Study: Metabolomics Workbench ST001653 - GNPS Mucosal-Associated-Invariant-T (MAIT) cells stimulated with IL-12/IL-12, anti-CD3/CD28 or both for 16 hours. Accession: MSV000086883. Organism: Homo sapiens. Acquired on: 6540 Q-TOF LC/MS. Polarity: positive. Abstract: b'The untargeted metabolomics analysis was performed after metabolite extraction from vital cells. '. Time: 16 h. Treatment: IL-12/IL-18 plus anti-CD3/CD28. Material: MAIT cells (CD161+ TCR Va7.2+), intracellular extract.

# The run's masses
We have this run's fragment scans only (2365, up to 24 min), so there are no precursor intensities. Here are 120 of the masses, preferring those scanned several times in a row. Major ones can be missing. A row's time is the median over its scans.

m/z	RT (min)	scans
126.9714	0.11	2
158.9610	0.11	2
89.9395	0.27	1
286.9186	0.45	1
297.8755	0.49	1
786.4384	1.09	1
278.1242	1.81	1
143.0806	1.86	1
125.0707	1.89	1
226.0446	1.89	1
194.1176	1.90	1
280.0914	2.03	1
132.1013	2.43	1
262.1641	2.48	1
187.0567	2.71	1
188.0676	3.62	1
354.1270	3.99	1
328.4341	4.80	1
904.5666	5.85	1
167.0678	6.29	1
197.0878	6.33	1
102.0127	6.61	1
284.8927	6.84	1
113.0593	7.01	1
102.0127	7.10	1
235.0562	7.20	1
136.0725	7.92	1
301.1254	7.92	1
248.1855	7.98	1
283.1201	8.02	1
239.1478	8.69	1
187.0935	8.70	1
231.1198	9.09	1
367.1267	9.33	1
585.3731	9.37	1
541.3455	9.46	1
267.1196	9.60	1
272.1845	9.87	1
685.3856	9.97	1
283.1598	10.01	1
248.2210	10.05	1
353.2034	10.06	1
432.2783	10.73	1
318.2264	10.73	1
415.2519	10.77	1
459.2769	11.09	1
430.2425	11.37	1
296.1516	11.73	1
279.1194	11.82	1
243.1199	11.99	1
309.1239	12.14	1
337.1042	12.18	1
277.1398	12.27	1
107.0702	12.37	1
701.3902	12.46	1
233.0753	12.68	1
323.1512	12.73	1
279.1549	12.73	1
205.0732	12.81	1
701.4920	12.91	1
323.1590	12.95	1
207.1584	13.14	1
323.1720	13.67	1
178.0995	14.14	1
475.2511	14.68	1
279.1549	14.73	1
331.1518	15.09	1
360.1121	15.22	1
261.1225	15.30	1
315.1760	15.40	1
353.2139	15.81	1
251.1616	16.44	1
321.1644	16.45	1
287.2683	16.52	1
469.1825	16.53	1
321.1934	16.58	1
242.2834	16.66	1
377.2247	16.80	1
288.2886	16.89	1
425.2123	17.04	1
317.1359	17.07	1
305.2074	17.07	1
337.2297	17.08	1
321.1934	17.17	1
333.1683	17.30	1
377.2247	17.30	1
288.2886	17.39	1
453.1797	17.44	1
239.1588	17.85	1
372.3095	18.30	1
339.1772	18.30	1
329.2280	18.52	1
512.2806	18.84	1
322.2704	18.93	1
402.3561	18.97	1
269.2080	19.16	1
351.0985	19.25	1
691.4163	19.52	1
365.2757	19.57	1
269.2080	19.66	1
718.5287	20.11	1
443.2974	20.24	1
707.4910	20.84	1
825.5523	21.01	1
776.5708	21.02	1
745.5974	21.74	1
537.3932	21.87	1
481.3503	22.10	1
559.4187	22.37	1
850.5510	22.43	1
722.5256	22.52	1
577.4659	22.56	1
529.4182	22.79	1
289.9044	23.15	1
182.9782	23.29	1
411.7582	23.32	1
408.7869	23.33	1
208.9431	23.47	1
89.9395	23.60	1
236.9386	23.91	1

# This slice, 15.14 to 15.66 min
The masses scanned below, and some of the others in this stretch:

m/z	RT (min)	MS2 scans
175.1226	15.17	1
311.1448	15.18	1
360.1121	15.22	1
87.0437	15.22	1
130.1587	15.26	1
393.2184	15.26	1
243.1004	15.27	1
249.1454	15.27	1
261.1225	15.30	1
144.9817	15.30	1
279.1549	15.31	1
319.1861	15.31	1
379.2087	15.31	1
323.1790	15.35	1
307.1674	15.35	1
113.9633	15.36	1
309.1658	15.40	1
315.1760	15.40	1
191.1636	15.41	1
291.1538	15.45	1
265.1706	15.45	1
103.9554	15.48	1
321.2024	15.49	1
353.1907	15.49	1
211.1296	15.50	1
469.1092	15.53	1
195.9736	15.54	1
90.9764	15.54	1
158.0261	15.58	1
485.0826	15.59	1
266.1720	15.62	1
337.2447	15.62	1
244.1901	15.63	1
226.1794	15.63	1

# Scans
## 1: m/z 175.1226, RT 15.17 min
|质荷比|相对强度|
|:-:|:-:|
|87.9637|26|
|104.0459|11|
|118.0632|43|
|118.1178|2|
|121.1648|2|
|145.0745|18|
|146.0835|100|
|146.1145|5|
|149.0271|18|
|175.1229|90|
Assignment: C11H15N2+; most likely C11H14N2 as [M+H]+. No structure assigned.

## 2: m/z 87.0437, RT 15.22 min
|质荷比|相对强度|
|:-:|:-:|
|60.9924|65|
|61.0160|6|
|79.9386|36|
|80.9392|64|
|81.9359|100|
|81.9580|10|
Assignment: Composition C4H7O2+; not identified further. A better scan would help confirm this. Some main peaks are unassigned, so the spectrum may be mixed.

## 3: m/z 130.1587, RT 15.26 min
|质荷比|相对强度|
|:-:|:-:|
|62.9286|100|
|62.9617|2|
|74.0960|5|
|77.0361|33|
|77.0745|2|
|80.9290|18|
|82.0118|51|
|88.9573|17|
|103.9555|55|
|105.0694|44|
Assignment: Ion formula probably C8H20N+. Some main peaks are unassigned, so the spectrum may be mixed.

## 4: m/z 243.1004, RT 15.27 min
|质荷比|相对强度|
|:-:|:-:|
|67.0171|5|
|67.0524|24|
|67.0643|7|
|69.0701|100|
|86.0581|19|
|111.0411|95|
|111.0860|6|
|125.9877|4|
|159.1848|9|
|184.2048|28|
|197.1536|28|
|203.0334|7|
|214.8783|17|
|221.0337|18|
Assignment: No formula scored well. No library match.

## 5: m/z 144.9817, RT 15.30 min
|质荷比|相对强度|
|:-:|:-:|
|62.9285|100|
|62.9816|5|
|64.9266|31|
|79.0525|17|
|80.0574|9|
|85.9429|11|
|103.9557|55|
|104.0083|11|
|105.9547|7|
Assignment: Reads as inorganic or metal-containing ion.

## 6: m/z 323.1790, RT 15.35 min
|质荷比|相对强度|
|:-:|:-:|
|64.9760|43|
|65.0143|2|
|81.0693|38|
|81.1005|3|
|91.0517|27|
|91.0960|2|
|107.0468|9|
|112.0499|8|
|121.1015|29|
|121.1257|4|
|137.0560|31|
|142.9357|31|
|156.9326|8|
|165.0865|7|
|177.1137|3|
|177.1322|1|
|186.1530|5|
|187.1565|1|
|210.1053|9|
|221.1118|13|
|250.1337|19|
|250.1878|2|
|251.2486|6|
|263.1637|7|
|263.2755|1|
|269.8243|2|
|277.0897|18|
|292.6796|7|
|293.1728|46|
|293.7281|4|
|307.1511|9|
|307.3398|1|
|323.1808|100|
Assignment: No formula scored well. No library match.

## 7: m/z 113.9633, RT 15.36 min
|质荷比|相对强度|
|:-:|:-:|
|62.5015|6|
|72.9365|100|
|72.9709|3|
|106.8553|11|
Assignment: Reads as inorganic or metal-containing ion. A better scan would help confirm this.

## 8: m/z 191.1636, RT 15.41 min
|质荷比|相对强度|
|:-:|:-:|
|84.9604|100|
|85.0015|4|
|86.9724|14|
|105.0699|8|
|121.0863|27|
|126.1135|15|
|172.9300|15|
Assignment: No formula scored well. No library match.

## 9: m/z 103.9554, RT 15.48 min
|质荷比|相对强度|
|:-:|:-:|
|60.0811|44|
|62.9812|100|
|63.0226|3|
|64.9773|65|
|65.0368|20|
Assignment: Reads as inorganic or metal-containing ion. A better scan would help confirm this.

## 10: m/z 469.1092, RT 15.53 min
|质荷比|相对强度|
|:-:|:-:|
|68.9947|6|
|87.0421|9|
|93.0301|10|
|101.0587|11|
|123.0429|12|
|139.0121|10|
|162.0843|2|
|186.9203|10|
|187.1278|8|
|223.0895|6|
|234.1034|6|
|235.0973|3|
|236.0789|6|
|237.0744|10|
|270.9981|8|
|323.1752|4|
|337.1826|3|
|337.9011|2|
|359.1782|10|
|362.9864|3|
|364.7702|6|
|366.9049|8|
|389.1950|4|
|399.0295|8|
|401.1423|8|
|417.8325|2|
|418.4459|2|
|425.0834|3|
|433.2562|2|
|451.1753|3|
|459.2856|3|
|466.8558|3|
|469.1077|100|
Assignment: Ion formula probably C22H22NaO10+. A better scan would help confirm this.

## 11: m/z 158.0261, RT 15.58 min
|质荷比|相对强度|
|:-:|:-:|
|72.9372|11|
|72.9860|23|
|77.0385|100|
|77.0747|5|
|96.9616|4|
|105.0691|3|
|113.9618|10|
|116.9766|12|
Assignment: Ion formula probably C6H8NO2S+. A better scan would help confirm this.
Annotated peaks:
  m/z 77.0385 C6H5+ (loss of H3NO2S)

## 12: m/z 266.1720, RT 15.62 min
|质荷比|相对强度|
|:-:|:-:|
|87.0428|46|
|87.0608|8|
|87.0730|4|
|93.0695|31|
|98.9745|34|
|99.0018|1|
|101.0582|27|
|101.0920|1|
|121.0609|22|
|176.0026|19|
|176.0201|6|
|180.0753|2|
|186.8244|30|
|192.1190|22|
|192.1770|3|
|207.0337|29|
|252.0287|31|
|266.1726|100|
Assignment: Ion formula probably C13H25NNaO3+. Another ion of the same compound would help confirm this.

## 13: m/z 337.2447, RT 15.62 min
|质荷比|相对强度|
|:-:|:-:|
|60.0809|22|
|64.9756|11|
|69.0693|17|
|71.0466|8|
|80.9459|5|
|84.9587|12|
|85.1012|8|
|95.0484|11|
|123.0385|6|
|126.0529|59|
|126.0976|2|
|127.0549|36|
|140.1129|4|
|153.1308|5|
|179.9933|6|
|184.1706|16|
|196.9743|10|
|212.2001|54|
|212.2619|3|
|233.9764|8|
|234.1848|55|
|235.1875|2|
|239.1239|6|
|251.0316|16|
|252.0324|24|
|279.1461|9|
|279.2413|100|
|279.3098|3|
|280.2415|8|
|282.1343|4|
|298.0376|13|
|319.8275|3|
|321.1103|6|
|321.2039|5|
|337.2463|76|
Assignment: C17H34N2NaO3+; most likely C17H34N2O3 as [M+Na]+. No structure assigned. Another ion of the same compound would help confirm this.
Annotated peaks:
  m/z 60.0809 C3H10N+
  m/z 69.0693 C5H9+
  m/z 85.1012 C6H13+
  m/z 95.0484 C6H7O+
  m/z 126.0529 C4H9NNaO2+
  m/z 127.0549 C10H7+
  m/z 212.2001 C13H26NO+
  m/z 234.1848 C15H24NO+
  m/z 337.2463 C17H34N2NaO3+ (precursor)

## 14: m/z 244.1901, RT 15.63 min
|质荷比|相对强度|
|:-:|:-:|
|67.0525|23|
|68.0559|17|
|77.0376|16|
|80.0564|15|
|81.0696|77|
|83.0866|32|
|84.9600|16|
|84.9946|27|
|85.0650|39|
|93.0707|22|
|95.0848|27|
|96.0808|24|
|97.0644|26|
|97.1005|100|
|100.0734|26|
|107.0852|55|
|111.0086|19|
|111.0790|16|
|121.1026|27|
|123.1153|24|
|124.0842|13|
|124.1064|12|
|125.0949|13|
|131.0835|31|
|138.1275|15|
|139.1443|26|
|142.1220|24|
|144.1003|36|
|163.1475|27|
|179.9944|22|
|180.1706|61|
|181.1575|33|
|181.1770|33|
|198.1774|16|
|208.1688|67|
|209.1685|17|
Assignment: Ion formula probably C13H26NO3+.

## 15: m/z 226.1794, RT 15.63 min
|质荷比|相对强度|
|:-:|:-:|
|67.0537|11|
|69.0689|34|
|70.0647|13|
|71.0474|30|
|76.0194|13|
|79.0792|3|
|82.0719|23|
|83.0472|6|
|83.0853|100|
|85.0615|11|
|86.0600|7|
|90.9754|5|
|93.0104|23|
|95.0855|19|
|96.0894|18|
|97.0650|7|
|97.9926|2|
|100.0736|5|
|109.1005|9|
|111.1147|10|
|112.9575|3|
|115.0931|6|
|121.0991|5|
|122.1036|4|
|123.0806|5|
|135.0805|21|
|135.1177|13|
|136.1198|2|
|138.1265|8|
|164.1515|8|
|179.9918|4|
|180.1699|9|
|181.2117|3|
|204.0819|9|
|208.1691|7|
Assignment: Composition C13H24NO2+; not identified further.
Annotated peaks:
  m/z 67.0537 C5H7+
  m/z 69.0689 C5H9+
  m/z 70.0647 C4H8N+
  m/z 83.0853 C6H11+
  m/z 86.0600 C4H8NO+
  m/z 95.0855 C7H11+
  m/z 97.0650 C6H9O+
  m/z 109.1005 C8H13+
  m/z 123.0806 C8H11O+
  m/z 208.1691 C13H22NO+ (loss of H2O)

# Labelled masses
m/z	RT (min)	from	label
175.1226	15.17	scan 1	probably C11H14N2 [M+H]+
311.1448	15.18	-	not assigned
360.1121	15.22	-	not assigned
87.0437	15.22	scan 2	probably C4H7O2+ (the spectrum may be mixed)
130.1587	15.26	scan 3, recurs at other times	tentatively C8H20N+ (the spectrum may be mixed) (perhaps background, or a peak's tail)
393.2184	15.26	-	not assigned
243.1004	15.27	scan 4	not assigned
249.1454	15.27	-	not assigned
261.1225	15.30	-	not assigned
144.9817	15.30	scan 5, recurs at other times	probably an inorganic or metal-containing ion (perhaps background, or a peak's tail)
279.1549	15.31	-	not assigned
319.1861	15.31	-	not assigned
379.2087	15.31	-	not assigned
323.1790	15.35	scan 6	not assigned
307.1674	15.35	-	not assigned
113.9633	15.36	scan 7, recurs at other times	probably an inorganic or metal-containing ion (perhaps background, or a peak's tail)
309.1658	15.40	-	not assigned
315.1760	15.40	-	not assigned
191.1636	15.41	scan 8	not assigned
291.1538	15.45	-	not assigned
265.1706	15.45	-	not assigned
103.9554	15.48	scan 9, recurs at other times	probably an inorganic or metal-containing ion (perhaps background, or a peak's tail)
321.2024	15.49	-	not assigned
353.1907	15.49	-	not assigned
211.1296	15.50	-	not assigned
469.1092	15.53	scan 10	tentatively C22H22NaO10+
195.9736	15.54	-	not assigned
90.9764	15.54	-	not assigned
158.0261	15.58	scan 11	tentatively C6H8NO2S+
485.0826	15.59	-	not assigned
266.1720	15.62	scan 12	tentatively C13H25NNaO3+
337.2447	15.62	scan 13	probably C17H34N2O3 [M+Na]+
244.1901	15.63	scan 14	tentatively C13H26NO3+
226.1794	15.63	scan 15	C13H24NO2+